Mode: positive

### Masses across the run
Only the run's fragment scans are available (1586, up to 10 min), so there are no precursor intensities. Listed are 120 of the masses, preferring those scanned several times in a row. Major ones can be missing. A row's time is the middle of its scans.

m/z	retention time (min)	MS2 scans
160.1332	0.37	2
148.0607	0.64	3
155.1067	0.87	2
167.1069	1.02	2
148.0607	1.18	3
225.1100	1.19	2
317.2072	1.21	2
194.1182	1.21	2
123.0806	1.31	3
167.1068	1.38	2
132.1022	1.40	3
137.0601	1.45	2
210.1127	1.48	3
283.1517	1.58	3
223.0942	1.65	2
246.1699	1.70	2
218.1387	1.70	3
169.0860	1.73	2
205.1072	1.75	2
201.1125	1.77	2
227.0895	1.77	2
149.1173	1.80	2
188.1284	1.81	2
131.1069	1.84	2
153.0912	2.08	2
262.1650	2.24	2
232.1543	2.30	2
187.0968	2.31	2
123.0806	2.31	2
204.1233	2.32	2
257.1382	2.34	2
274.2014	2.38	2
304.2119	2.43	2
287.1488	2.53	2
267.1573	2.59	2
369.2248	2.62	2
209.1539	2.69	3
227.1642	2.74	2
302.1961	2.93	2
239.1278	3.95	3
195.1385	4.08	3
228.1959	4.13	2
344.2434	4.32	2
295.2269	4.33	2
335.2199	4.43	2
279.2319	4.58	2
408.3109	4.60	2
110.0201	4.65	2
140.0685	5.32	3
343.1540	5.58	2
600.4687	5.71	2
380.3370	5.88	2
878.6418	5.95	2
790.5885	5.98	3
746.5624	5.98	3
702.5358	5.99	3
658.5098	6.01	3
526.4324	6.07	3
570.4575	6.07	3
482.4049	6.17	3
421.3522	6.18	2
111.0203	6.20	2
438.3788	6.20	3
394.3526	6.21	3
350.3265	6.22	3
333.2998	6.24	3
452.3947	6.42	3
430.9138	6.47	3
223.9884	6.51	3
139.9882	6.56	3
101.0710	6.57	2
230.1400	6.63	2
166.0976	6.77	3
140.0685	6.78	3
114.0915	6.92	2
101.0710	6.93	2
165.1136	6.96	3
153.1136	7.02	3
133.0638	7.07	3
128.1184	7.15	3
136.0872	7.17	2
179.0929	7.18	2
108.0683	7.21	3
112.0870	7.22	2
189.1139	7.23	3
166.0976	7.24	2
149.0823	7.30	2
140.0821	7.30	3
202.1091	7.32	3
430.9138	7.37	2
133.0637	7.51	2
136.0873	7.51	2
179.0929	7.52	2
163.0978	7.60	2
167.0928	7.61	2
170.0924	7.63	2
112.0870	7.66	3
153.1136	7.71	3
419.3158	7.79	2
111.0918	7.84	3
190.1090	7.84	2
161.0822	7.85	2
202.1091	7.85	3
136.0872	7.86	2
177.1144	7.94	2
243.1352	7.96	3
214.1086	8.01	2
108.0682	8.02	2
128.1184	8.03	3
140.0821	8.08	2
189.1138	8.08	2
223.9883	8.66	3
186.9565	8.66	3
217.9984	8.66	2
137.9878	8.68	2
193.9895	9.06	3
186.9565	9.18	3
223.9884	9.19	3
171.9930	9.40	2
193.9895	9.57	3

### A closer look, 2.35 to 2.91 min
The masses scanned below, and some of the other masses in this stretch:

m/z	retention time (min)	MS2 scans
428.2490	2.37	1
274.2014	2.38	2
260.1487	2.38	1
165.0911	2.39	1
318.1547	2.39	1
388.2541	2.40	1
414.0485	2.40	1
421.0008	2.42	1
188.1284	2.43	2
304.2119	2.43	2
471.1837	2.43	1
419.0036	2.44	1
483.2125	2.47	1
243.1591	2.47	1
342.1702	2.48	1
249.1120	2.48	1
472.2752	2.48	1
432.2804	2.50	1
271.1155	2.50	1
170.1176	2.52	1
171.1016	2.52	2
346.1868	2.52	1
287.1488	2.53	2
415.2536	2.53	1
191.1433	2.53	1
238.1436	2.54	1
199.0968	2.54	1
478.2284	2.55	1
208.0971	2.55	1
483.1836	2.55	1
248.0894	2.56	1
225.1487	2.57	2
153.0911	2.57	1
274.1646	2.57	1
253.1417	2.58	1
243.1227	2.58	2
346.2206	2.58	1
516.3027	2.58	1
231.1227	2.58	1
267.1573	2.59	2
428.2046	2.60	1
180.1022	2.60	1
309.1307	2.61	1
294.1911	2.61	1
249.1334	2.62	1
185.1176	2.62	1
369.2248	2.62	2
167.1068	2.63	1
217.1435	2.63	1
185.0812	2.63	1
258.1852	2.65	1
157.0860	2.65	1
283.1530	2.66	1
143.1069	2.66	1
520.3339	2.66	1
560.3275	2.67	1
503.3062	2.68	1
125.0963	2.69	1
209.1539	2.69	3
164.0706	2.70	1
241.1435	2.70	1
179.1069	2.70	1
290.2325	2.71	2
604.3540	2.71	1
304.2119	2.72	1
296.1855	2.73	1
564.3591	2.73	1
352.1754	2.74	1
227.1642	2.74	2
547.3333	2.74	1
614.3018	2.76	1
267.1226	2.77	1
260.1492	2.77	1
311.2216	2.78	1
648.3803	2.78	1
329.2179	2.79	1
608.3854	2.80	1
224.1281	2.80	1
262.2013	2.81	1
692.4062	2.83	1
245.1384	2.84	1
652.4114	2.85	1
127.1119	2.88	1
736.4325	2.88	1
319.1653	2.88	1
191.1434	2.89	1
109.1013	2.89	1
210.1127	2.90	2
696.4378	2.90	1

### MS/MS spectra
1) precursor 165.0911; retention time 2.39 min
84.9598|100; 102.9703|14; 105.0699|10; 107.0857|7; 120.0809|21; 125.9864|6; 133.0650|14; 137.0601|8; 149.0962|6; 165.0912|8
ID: Neutral losses: CH4O to 133.0650, C2H4O2 to 105.0699. Fragments with one fitting formula: 149.0962 C10H13O+, 137.0601 C8H9O2+, 120.0809 C8H10N+, 107.0857 C8H11+, 105.0699 C8H9+. Possible markers: 120.0809 (phenylalanine immonium). Formula: undetermined. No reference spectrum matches.

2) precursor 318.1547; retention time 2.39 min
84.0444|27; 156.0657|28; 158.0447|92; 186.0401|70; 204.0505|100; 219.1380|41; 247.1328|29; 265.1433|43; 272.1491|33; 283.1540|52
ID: Best ion formula, uncertain: C14H24NO7+.
Peaks:
  84.0444 C4H6NO+
  156.0657 C7H10NO3+
  158.0447 C6H8NO4+
  186.0401 C7H8NO5+
  204.0505 C7H10NO6+
  272.1491 C13H22NO5+ (loss of CH2O2)

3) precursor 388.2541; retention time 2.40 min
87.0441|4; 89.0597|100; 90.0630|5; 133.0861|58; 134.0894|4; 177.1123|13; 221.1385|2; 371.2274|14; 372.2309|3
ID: Likely Octaethylene glycol, OCCOCCOCCOCCOCCOCCOCCOCCO (C16H34O9, [M+NH4]+). Likely class: Organooxygen compounds.
Candidates for C16H34O9 [M+NH4]+, with the chance of each:
  Octaethylene glycol, OCCOCCOCCOCCOCCOCCOCCOCCO (0.90)
  not listed (0.10)
Peaks:
  87.0441 C4H7O2+
  89.0597 C4H9O2+ (*CCOCCO)
  133.0861 C6H13O3+ (*CCOCCOCCO)
  177.1123 C8H17O4+ (*CCOCCOCCOCCO)
  371.2274 C16H35O9+ (loss of NH3)

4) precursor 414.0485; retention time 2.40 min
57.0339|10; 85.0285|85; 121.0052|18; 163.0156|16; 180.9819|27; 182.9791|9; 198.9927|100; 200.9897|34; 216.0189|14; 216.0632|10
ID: [M+NH4]+ of C12H19Cl3O8; probably Sucralose, OCC1OC(OC2(CCl)OC(CCl)C(O)C2O)C(O)C(O)C1Cl or a near isomer. Likely class: Organooxygen compounds.
Candidates for C12H19Cl3O8 [M+NH4]+, with the chance of each:
  Sucralose, OCC1OC(OC2(CCl)OC(CCl)C(O)C2O)C(O)C(O)C1Cl (0.46)
  OCC1OC(CCl)(OC2OC(CCl)C(Cl)C(O)C2O)C(O)C1O (0.08)
  OC1C(CCl)OC(OC2(CCl)OC(CCl)C(O)C2O)C(O)C1O (0.06)
  OCC1(OC2OC(CCl)C(Cl)C(O)C2O)OC(CCl)C(O)C1O (0.05)
  not listed (0.35)
Peaks:
  57.0339 C3H5O+
  85.0285 C4H5O2+
  121.0052 C4H6ClO2+
  163.0156 C6H8ClO3+
  180.9819 C6H7Cl2O2+
  198.9927 C6H9Cl2O3+
  216.0189 C6H12Cl2NO3+
  216.0632 C6H15ClNO5+

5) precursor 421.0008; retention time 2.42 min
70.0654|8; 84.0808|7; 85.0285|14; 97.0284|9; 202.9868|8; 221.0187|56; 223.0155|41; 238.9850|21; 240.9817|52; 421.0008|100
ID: Fragments with one fitting formula: 97.0284 C5H5O2+, 85.0285 C4H5O2+, 84.0808 C5H10N+, 70.0654 C4H8N+. Formula: undetermined. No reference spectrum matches.

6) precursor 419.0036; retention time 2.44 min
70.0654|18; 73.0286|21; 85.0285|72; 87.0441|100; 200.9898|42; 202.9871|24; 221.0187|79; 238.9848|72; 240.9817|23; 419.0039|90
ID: Appears at about the same time as scan 4, and the two masses fit one molecule, C12H19Cl3O8, as [M+NH4]+ there and [M+Na]+ here. Going by this scan only: Fragments with one fitting formula: 87.0441 C4H7O2+, 85.0285 C4H5O2+, 73.0286 C3H5O2+, 70.0654 C4H8N+. Possible markers: 70.0654 (proline immonium). Formula: undetermined. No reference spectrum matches.

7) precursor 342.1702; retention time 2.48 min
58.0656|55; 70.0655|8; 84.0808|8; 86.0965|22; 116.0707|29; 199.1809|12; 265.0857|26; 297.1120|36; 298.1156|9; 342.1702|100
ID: The ion is C20H24NO4+. Likely class: Aporphines.
Peaks:
  58.0656 C3H8N+
  70.0655 C4H8N+
  84.0808 C5H10N+
  86.0965 C5H12N+
  116.0707 C5H10NO2+
  265.0857 C17H13O3+
  297.1120 C18H17O4+ (loss of C2H7N)
  342.1702 precursor

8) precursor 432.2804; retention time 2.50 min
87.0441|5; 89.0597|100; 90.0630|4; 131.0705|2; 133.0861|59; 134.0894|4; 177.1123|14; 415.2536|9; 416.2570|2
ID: Likely Nonaethylene glycol, OCCOCCOCCOCCOCCOCCOCCOCCOCCO (C18H38O10, [M+NH4]+). Likely class: Organooxygen compounds.
Candidates for C18H38O10 [M+NH4]+, with the chance of each:
  Nonaethylene glycol, OCCOCCOCCOCCOCCOCCOCCOCCOCCO (0.88)
  not listed (0.12)
Peaks:
  87.0441 C4H7O2+
  89.0597 C4H9O2+ (*CCOCCO)
  133.0861 C6H13O3+ (*CCOCCOCCO)
  177.1123 C8H17O4+ (*CCOCCOCCOCCO)
  415.2536 C18H39O10+ (loss of NH3)

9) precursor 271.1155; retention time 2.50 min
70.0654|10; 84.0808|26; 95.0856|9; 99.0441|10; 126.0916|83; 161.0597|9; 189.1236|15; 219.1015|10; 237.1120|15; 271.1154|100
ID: Fragments with one fitting formula: 126.0916 C7H12NO+, 99.0441 C5H7O2+, 95.0856 C7H11+, 84.0808 C5H10N+, 70.0654 C4H8N+. Possible markers: 84.0808 (lysine or pipecolate immonium). Formula: undetermined. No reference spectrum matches.

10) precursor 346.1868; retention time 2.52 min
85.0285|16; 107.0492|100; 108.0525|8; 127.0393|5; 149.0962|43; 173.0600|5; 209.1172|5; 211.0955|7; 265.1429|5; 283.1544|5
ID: Tentatively Rhododendrin, CC(CCc1ccc(O)cc1)OC1OC(CO)C(O)C(O)C1O or a related isomer (C16H24O7, [M+NH4]+). Likely class: Fatty Acyls.
Peaks:
  85.0285 C4H5O2+
  107.0492 C7H7O+
  127.0393 C6H7O3+
  149.0962 C10H13O+
  173.0600 C11H9O2+
  209.1172 C12H17O3+
  265.1429 C15H21O4+
  283.1544 C15H23O5+ (loss of CH5NO2)

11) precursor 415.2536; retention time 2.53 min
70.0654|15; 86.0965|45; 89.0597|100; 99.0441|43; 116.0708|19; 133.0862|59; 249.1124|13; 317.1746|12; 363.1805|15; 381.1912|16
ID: Comes out with scan 8, and together they fit one molecule, C18H38O10, as [M+NH4]+ there and [M+H]+ here. Going by this scan only: Fragments with one fitting formula: 133.0862 C6H13O3+, 116.0708 C5H10NO2+, 99.0441 C5H7O2+, 89.0597 C4H9O2+, 86.0965 C5H12N+, 70.0654 C4H8N+. Possible markers: 133.0862 (polyethylene glycol unit), 89.0597 (polyethylene glycol unit), 86.0965 (leucine or isoleucine immonium). Formula: undetermined. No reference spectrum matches.

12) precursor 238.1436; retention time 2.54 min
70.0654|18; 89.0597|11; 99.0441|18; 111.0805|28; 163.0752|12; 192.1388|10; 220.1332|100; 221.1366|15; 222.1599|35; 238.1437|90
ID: The ion is C13H20NO3+.
Peaks:
  99.0441 C5H7O2+
  111.0805 C7H11O+
  163.0752 C10H11O2+ (loss of C3H9NO)
  192.1388 C12H18NO+ (loss of CH2O2)
  220.1332 C13H18NO2+ (loss of H2O)
  238.1437 precursor

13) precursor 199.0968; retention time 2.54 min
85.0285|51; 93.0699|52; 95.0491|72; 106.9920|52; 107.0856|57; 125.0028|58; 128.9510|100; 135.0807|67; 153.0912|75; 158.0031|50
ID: Best ion formula, uncertain: C10H15O4+.
Peaks:
  85.0285 C4H5O2+
  93.0699 C7H9+
  95.0491 C6H7O+
  107.0856 C8H11+ (loss of C2H4O4)
  135.0807 C9H11O+ (loss of CH2O2 + H2O)
  153.0912 C9H13O2+ (loss of CH2O2)

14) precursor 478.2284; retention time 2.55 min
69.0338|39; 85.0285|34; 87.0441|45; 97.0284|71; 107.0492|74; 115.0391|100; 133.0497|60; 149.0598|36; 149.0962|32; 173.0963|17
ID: C21H32O11, [M+NH4]+, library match (level 2). SMILES CC(CCc1ccc(O)cc1)OC1OC(COC2OCC(O)(CO)C2O)C(O)C(O)C1O Regioisomers cannot be ruled out by MS2. Belongs to Lipids and lipid-like molecules > Fatty Acyls.
Peaks:
  69.0338 C4H5O+
  85.0285 C4H5O2+
  87.0441 C4H7O2+
  97.0284 C5H5O2+
  107.0492 C7H7O+
  115.0391 C5H7O3+
  133.0497 C5H9O4+
  149.0598 C9H9O2+
  149.0962 C10H13O+
  173.0963 C12H13O+

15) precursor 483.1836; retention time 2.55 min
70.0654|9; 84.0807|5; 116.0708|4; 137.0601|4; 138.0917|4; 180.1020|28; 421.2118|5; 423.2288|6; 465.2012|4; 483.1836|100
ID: Appears at about the same time as scan 14, and together they fit one molecule, C21H32O11, as [M+NH4]+ there and [M+Na]+ here. Going by this scan only: Fragments with one fitting formula: 138.0917 C8H12NO+, 137.0601 C8H9O2+, 116.0708 C5H10NO2+, 84.0807 C5H10N+, 70.0654 C4H8N+. Possible markers: 84.0807 (lysine or pipecolate immonium), 70.0654 (proline immonium). Candidate ion formulas, none certain: C29H28N2O3P+ 0.28; C30H28ClN2O2+ 0.14. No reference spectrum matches.

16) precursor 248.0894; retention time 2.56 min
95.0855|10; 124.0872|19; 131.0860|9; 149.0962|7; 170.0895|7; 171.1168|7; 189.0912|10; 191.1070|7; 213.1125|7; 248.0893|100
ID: Likely formula C11H15NO4 ([M+Na]+, ion C11H15NNaO4+). This ion alone may not settle the call.
Peaks:
  95.0855 C7H11+
  131.0860 C10H11+
  149.0962 C10H13O+ (loss of CH2NNaO3)
  248.0893 precursor

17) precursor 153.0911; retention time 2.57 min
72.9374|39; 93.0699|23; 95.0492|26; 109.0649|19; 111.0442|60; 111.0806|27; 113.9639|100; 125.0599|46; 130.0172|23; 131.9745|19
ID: The ion is C9H13O2+.
Peaks:
  93.0699 C7H9+ (loss of C2H4O2)
  95.0492 C6H7O+ (loss of C3H6O)
  109.0649 C7H9O+ (loss of C2H4O)
  111.0442 C6H7O2+ (loss of C3H6)
  111.0806 C7H11O+ (loss of C2H2O)
  125.0599 C7H9O2+ (loss of C2H4)

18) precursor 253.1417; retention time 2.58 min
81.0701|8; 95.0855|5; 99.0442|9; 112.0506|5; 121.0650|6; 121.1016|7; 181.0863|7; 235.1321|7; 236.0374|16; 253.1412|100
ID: Neutral losses: H2O to 235.1321. Fragments with one fitting formula: 121.0650 C8H9O+, 112.0506 C4H6N3O+, 99.0442 C5H7O2+, 95.0855 C7H11+, 81.0701 C6H9+. Formula: undetermined. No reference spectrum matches.

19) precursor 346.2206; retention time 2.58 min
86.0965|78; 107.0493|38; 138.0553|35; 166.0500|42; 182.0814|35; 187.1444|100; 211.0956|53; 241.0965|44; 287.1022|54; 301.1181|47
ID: Fragments with one fitting formula: 138.0553 C7H8NO2+, 107.0493 C7H7O+, 86.0965 C5H12N+. Possible markers: 86.0965 (leucine or isoleucine immonium). Formula: undetermined. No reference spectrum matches.

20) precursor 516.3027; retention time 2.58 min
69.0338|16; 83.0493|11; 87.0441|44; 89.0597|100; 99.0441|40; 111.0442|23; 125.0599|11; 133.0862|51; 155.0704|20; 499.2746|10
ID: Best ion formula, uncertain: C22H46NO12+.
Candidates for C22H42O12 [M+NH4]+, with the chance of each:
  OCCOCCOCCOCCOC1COC2C(OCCOCCOCCOCCO)COC12 (0.28)
  O=C(CCCCC(=O)OCCOCCOCCOCCO)OCCOCCOCCOCCO (0.06)
  OCCOCCOCCOCCOCCOC1COC2C(OCCOCCOCCO)COC12 (in silico) (0.03)
  not listed (0.63)
Peaks:
  69.0338 C4H5O+
  83.0493 C5H7O+
  87.0441 C4H7O2+
  89.0597 C4H9O2+
  99.0441 C5H7O2+
  111.0442 C6H7O2+
  125.0599 C7H9O2+
  133.0862 C6H13O3+
  155.0704 C8H11O3+
  499.2746 C22H43O12+ (loss of NH3)

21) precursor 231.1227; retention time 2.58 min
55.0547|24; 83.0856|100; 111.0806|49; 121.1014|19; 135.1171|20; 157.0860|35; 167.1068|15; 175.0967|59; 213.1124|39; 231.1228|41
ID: Likely formula C11H18O5 ([M+H]+, ion C11H19O5+).
Candidates for C11H18O5 [M+H]+, with the chance of each:
  8-(oxiran-2-ylmethoxy)-8-oxooctanoic acid, O=C(O)CCCCCCC(=O)OCC1CO1 (0.28)
  not listed (0.72)
Peaks:
  55.0547 C4H7+
  83.0856 C6H11+
  111.0806 C7H11O+
  121.1014 C9H13+
  135.1171 C10H15+ (loss of CH4O5)
  157.0860 C8H13O3+ (loss of C3H6O2)
  167.1068 C10H15O2+ (loss of CH2O2 + H2O)
  175.0967 C8H15O4+ (loss of C3H4O)
  213.1124 C11H17O4+ (loss of H2O)
  231.1228 precursor

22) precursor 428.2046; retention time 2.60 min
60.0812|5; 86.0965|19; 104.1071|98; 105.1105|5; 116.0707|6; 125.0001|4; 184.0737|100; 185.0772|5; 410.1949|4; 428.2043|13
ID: Likely the lipid LPC 9:1;O2 (C17H34NO9P, [M+H]+).
Peaks:
  60.0812 C3H10N+
  86.0965 C5H12N+
  104.1071 C5H14NO+
  116.0707 C5H10NO2+
  125.0001 C2H6O4P+
  184.0737 C5H15NO4P+
  410.1949 C17H33NO8P+ (loss of H2O)
  428.2043 precursor

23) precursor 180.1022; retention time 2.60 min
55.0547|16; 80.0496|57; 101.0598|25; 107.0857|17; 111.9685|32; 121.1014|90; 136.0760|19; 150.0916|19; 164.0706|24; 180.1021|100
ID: The ion is C10H14NO2+. A better scan would help confirm this.
Candidates for C10H14NO2 [M]+, with the chance of each:
  carboxybutylpyridinium, O=C(O)CCCC[n+]1ccccc1 (0.27)
  not listed (0.73)
Peaks:
  55.0547 C4H7+
  80.0496 C5H6N+
  101.0598 C5H9O2+ (loss of C5H5N)
  107.0857 C8H11+ (loss of C2H3NO2)
  121.1014 C9H13+ (loss of CHNO2)
  136.0760 C8H10NO+ (loss of C2H4O)
  150.0916 C9H12NO+ (loss of CH2O)
  164.0706 C9H10NO2+ (loss of CH4)
  180.1021 precursor

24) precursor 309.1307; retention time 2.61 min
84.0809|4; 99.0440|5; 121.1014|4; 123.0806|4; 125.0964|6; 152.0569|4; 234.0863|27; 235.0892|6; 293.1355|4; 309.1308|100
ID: Fragments with one fitting formula: 125.0964 C8H13O+, 123.0806 C8H11O+, 121.1014 C9H13+, 99.0440 C5H7O2+, 84.0809 C5H10N+. Possible markers: 84.0809 (lysine or pipecolate immonium). Formula: undetermined. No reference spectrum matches.

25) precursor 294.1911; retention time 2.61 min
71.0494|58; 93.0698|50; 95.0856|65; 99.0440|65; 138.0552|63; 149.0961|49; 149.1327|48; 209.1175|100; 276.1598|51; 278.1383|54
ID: Best ion formula, uncertain: C13H28NO6+.
Peaks:
  71.0494 C4H7O+
  93.0698 C7H9+
  95.0856 C7H11+
  99.0440 C5H7O2+
  149.0961 C10H13O+
  149.1327 C11H17+
  209.1175 C12H17O3+

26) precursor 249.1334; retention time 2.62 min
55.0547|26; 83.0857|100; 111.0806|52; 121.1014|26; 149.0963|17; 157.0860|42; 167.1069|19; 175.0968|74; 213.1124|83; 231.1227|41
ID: A weak lead: MG 8:1;O2, C11H20O6, [M+H]+.
Peaks:
  55.0547 C4H7+
  83.0857 C6H11+
  111.0806 C7H11O+
  121.1014 C9H13+
  149.0963 C10H13O+
  157.0860 C8H13O3+ (loss of C3H8O3)
  167.1069 C10H15O2+
  175.0968 C8H15O4+ (loss of C3H6O2)
  213.1124 C11H17O4+ (loss of 2 H2O)
  231.1227 C11H19O5+ (loss of H2O)

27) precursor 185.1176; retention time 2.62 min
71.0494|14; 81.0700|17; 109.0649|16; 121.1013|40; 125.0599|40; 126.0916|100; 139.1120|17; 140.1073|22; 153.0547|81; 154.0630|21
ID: Likely formula C10H16O3 ([M+H]+, ion C10H17O3+).

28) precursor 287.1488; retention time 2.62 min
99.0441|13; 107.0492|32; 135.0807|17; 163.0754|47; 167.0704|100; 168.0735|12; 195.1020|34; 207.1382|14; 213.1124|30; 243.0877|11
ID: Fragments with one fitting formula: 135.0807 C9H11O+, 107.0492 C7H7O+, 99.0441 C5H7O2+. Formula: undetermined. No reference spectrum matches.

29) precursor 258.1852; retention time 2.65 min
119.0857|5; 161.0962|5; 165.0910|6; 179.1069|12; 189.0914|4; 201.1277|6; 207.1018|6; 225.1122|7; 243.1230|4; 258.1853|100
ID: Fragments with one fitting formula: 119.0857 C9H11+. Formula: undetermined. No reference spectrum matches.

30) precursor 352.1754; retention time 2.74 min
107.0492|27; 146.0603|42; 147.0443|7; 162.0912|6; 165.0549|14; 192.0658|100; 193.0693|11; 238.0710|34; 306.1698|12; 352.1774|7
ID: Likely formula C18H25NO6 ([M+H]+, ion C18H26NO6+). Likely class: Carboxylic acids and derivatives.
Peaks:
  107.0492 C7H7O+
  146.0603 C9H8NO+
  147.0443 C9H7O2+
  162.0912 C10H12NO+
  165.0549 C9H9O3+
  192.0658 C10H10NO3+
  238.0710 C11H12NO5+
  306.1698 C17H24NO4+ (loss of CH2O2)
  352.1774 precursor

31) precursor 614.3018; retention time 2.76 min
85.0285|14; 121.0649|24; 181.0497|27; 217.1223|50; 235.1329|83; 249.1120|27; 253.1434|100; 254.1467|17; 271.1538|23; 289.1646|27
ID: Likely formula C26H44O15 ([M+NH4]+, ion C26H48NO15+). Likely class: Fatty Acyls.
Peaks:
  85.0285 C4H5O2+
  121.0649 C8H9O+
  181.0497 C9H9O4+
  217.1223 C14H17O2+
  235.1329 C14H19O3+
  249.1120 C14H17O4+
  253.1434 C14H21O4+
  271.1538 C14H23O5+
  289.1646 C14H25O6+

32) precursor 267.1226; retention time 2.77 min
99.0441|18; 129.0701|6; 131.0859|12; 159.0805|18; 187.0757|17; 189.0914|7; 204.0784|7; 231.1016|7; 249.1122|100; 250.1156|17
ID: The ion is C14H19O5+.
Peaks:
  99.0441 C5H7O2+
  129.0701 C10H9+
  131.0859 C10H11+
  159.0805 C11H11O+
  187.0757 C12H11O2+
  189.0914 C12H13O2+ (loss of C2H6O3)
  231.1016 C14H15O3+ (loss of 2 H2O)
  249.1122 C14H17O4+ (loss of H2O)

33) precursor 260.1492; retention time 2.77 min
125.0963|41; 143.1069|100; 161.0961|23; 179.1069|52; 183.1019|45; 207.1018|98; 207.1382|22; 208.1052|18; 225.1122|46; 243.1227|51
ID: The ion is C12H22NO5+.
Peaks:
  125.0963 C8H13O+
  143.1069 C8H15O2+
  161.0961 C11H13O+
  179.1069 C11H15O2+
  183.1019 C10H15O3+ (loss of C2H7NO2)
  207.1018 C12H15O3+ (loss of 2 H2O + NH3)
  225.1122 C12H17O4+ (loss of H2O + NH3)
  243.1227 C12H19O5+ (loss of NH3)

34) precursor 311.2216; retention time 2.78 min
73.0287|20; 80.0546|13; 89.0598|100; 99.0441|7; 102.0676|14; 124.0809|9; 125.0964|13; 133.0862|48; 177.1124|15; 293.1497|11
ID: The ion is C18H31O4+.
Peaks:
  73.0287 C3H5O2+
  99.0441 C5H7O2+
  125.0964 C8H13O+

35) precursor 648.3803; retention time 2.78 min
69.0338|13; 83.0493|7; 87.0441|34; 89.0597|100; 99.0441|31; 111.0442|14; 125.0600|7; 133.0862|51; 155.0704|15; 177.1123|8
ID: Likely formula C28H54O15 ([M+NH4]+, ion C28H58NO15+).
Candidates for C28H54O15 [M+NH4]+, with the chance of each:
  OCCOCCOCCOCCOCCOCCOC1COC2C(OCCOCCOCCOCCOCCO)COC12 (in silico) (0.14)
  not listed (0.86)
Peaks:
  69.0338 C4H5O+
  83.0493 C5H7O+
  87.0441 C4H7O2+
  89.0597 C4H9O2+
  99.0441 C5H7O2+
  111.0442 C6H7O2+
  125.0600 C7H9O2+
  133.0862 C6H13O3+
  155.0704 C8H11O3+
  177.1123 C8H17O4+

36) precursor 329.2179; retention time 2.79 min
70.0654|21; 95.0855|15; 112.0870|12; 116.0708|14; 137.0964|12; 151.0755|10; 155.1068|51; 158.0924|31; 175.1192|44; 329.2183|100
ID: Likely formula C15H28N4O4 ([M+H]+, ion C15H29N4O4+). Likely class: Carboxylic acids and derivatives.
Peaks:
  70.0654 C4H8N+
  95.0855 C7H11+
  112.0870 C5H10N3+
  116.0708 C5H10NO2+
  137.0964 C9H13O+
  151.0755 C9H11O2+
  155.1068 C9H15O2+
  158.0924 C6H12N3O2+
  175.1192 C6H15N4O2+
  329.2183 precursor

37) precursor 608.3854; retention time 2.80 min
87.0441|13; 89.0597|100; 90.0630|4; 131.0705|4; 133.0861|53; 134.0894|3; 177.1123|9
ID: Tentative: HO-PEG13-OH (C26H54O14, [M+NH4]+), OCCOCCOCCOCCOCCOCCOCCOCCOCCOCCOCCOCCOCCO, or a close isomer.
Peaks:
  87.0441 C4H7O2+
  89.0597 C4H9O2+
  133.0861 C6H13O3+
  177.1123 C8H17O4+

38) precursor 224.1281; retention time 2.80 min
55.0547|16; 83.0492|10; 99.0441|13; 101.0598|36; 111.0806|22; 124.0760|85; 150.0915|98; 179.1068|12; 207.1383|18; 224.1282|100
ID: The ion is C12H18NO3+.
Peaks:
  55.0547 C4H7+
  83.0492 C5H7O+
  99.0441 C5H7O2+
  101.0598 C5H9O2+
  111.0806 C7H11O+
  124.0760 C7H10NO+
  150.0915 C9H12NO+ (loss of C3H6O2)
  179.1068 C11H15O2+ (loss of CH3NO)
  224.1282 precursor

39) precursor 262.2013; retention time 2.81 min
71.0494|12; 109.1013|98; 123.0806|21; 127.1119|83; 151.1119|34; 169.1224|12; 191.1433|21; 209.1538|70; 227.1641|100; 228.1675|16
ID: Likely formula C13H24O4 ([M+NH4]+, ion C13H28NO4+).
Candidates for C13H24O4 [M+NH4]+, with the chance of each:
  CC(=O)CCC(O)C1(C)CCC(C(C)(C)O)O1 (0.11)
  not listed (0.89)
Peaks:
  71.0494 C4H7O+
  109.1013 C8H13+
  123.0806 C8H11O+
  127.1119 C8H15O+
  151.1119 C10H15O+
  169.1224 C10H17O2+
  191.1433 C13H19O+
  209.1538 C13H21O2+ (loss of 2 H2O + NH3)
  227.1641 C13H23O3+ (loss of H2O + NH3)

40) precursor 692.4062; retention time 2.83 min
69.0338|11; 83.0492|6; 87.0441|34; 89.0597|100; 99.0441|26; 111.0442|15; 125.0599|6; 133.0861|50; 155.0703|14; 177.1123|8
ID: Likely formula C30H58O16 ([M+NH4]+, ion C30H62NO16+).
Peaks:
  69.0338 C4H5O+
  83.0492 C5H7O+
  87.0441 C4H7O2+
  89.0597 C4H9O2+
  99.0441 C5H7O2+
  111.0442 C6H7O2+
  125.0599 C7H9O2+
  133.0861 C6H13O3+
  155.0703 C8H11O3+
  177.1123 C8H17O4+

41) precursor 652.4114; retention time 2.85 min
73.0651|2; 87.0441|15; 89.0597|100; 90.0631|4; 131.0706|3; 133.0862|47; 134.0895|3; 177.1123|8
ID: Tentative: HO-PEG14-OH (C28H58O15, [M+NH4]+), C(COCCOCCOCCO)OCCOCCOCCOCCOCCOCCOCCOCCOCCOCCO, or a close isomer.
Peaks:
  73.0651 C4H9O+
  87.0441 C4H7O2+
  89.0597 C4H9O2+
  131.0706 C6H11O3+
  133.0862 C6H13O3+
  177.1123 C8H17O4+

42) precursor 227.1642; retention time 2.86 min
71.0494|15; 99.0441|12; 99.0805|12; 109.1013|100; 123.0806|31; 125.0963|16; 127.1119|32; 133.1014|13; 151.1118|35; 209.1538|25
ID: Elutes with scan 39, and the two masses fit one molecule, C13H24O4, as [M+NH4]+ there and [M+H-H2O]+ here. So this ion is probably C13H23O3+.
Peaks:
  71.0494 C4H7O+
  99.0441 C5H7O2+
  99.0805 C6H11O+
  109.1013 C8H13+
  123.0806 C8H11O+
  125.0963 C8H13O+
  127.1119 C8H15O+
  133.1014 C10H13+
  151.1118 C10H15O+ (loss of C3H8O2)
  209.1538 C13H21O2+ (loss of H2O)

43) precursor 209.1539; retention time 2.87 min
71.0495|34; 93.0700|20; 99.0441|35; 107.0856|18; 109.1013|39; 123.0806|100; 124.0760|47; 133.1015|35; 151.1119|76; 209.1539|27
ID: The ion is C13H21O2+.
Peaks:
  71.0495 C4H7O+
  93.0700 C7H9+
  99.0441 C5H7O2+
  107.0856 C8H11+
  109.1013 C8H13+
  123.0806 C8H11O+ (loss of C5H10O)
  133.1015 C10H13+ (loss of C3H8O2)
  151.1119 C10H15O+ (loss of C3H6O)
  209.1539 precursor

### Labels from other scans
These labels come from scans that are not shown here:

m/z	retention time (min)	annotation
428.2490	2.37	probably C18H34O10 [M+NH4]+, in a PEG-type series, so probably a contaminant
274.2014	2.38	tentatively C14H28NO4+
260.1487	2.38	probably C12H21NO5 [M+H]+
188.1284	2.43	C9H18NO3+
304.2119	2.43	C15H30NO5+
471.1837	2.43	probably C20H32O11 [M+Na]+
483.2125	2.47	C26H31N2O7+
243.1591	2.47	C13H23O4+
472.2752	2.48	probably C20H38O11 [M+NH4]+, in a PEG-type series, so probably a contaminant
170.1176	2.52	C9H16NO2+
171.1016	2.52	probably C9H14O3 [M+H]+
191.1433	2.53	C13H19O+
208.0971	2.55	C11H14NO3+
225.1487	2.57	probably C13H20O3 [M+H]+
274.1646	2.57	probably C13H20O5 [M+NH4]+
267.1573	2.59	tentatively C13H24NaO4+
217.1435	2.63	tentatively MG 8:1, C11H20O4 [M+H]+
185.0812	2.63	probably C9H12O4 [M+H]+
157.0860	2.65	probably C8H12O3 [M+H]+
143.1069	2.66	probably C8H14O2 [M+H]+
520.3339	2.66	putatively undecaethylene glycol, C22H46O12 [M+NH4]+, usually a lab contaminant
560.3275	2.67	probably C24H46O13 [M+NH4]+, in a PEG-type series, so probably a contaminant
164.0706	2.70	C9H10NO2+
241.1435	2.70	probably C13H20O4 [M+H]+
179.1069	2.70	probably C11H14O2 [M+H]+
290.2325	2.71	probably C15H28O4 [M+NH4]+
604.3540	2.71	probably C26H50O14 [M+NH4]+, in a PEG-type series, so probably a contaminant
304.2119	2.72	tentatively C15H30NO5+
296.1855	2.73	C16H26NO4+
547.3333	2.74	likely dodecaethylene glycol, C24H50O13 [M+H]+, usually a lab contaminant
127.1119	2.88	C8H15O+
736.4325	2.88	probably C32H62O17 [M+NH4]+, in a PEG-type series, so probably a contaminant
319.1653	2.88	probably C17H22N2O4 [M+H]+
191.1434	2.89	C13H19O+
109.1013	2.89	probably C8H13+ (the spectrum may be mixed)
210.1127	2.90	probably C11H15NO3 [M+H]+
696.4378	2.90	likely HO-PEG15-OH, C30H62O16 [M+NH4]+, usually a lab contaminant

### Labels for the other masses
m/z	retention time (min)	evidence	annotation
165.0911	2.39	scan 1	unknown
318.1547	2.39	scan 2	tentatively C14H24NO7+
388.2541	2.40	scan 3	likely Octaethylene glycol, C16H34O9 [M+NH4]+, usually a lab contaminant
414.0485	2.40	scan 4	likely Sucralose or an isomer, C12H19Cl3O8 [M+NH4]+
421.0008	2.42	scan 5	unknown
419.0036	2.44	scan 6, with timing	probably [M+Na]+ of the molecule that gives 414.0485 (likely Sucralose or an isomer)
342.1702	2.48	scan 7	C20H24NO4+
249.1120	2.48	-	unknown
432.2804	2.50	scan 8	likely Nonaethylene glycol, C18H38O10 [M+NH4]+, usually a lab contaminant
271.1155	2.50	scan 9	unknown
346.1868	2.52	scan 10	tentatively Rhododendrin or an isomer, C16H24O7 [M+NH4]+
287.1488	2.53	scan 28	unknown
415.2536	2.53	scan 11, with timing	probably [M+H]+ of the molecule that gives 432.2804 (likely Nonaethylene glycol), usually a lab contaminant
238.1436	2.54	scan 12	C13H20NO3+
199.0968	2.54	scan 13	tentatively C10H15O4+
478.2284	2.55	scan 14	putatively CC(CCc1ccc(O)cc1)OC1OC(COC2OCC(O)(CO)C2O)C(O)C(O)C1O or an isomer, C21H32O11 [M+NH4]+
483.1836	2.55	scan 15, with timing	probably [M+Na]+ of the molecule that gives 478.2284 (C21H32O11)
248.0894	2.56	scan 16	probably C11H15NO4 [M+Na]+
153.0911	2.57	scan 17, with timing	probably [M+H-H2O]+ of the molecule that gives 171.1016 (C9H14O3)
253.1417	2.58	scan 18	unknown
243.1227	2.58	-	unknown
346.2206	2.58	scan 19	unknown
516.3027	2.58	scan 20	tentatively C22H46NO12+, in a PEG-type series, so probably a contaminant
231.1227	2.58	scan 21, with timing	probably [M+H-H2O]+ of the molecule that gives 249.1334 (tentatively MG 8:1;O2)
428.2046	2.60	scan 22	likely LPC 9:1;O2, C17H34NO9P [M+H]+
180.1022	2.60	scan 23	probably C10H14NO2+
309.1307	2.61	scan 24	unknown
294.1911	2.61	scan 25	tentatively C13H28NO6+
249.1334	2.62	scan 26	tentatively MG 8:1;O2, C11H20O6 [M+H]+
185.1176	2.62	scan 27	probably C10H16O3 [M+H]+
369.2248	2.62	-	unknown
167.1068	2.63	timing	probably [M+H-H2O]+ of the molecule that gives 185.1176 (C10H16O3)
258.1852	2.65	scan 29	unknown
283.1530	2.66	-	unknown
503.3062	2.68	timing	probably [M+H]+ of the molecule that gives 520.3339 (putatively undecaethylene glycol), usually a lab contaminant
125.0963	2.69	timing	probably [M+H-H2O]+ of the molecule that gives 143.1069 (C8H14O2)
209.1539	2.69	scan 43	C13H21O2+
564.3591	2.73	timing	probably [M+NH4]+ of the molecule that gives 547.3333 (likely dodecaethylene glycol), usually a lab contaminant
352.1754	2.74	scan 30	probably C18H25NO6 [M+H]+
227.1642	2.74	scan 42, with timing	probably [M+H-H2O]+ of the molecule that gives 262.2013 (C13H24O4)
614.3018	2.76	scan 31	probably C26H44O15 [M+NH4]+
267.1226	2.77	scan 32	C14H19O5+
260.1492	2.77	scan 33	C12H22NO5+
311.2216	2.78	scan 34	C18H31O4+
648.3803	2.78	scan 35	probably C28H54O15 [M+NH4]+, in a PEG-type series, so probably a contaminant
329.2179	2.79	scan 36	probably C15H28N4O4 [M+H]+
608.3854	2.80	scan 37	tentatively HO-PEG13-OH or an isomer, C26H54O14 [M+NH4]+, usually a lab contaminant
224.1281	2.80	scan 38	C12H18NO3+
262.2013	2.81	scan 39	probably C13H24O4 [M+NH4]+
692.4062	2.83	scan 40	probably C30H58O16 [M+NH4]+, in a PEG-type series, so probably a contaminant
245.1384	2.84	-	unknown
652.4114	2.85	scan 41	tentatively HO-PEG14-OH or an isomer, C28H58O15 [M+NH4]+, usually a lab contaminant

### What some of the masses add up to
- At 2.40 min, 2 masses probably come from one molecule, likely Sucralose or an isomer (C12H19Cl3O8): 414.0485 [M+NH4]+ and 419.0036 [M+Na]+.
- At 2.50 min, 2 masses probably come from one molecule, likely Nonaethylene glycol (C18H38O10), usually a lab contaminant: 432.2804 [M+NH4]+ and 415.2536 [M+H]+.
- At 2.52 min, 2 masses probably come from one molecule, C9H14O3: 171.1016 [M+H]+ and 153.0911 [M+H-H2O]+.
- At 2.55 min, 2 masses probably come from one molecule, putatively CC(CCc1ccc(O)cc1)OC1OC(COC2OCC(O)(CO)C2O)C(O)C(O)C1O or an isomer (C21H32O11): 478.2284 [M+NH4]+ and 483.1836 [M+Na]+.
- At 2.62 min, 2 masses probably come from one molecule, tentatively MG 8:1;O2 (C11H20O6): 249.1334 [M+H]+ and 231.1227 [M+H-H2O]+.
- At 2.62 min, 2 masses probably come from one molecule, C10H16O3: 185.1176 [M+H]+ and 167.1068 [M+H-H2O]+.
- At 2.66 min, 2 masses probably come from one molecule, C8H14O2: 143.1069 [M+H]+ and 125.0963 [M+H-H2O]+.
- At 2.66 min, 2 masses probably come from one molecule, putatively undecaethylene glycol (C22H46O12), usually a lab contaminant: 520.3339 [M+NH4]+ and 503.3062 [M+H]+.
- At 2.74 min, 2 masses probably come from one molecule, likely dodecaethylene glycol (C24H50O13), usually a lab contaminant: 547.3333 [M+H]+ and 564.3591 [M+NH4]+.
- At 2.81 min, 2 masses probably come from one molecule, C13H24O4: 262.2013 [M+NH4]+ and 227.1642 [M+H-H2O]+.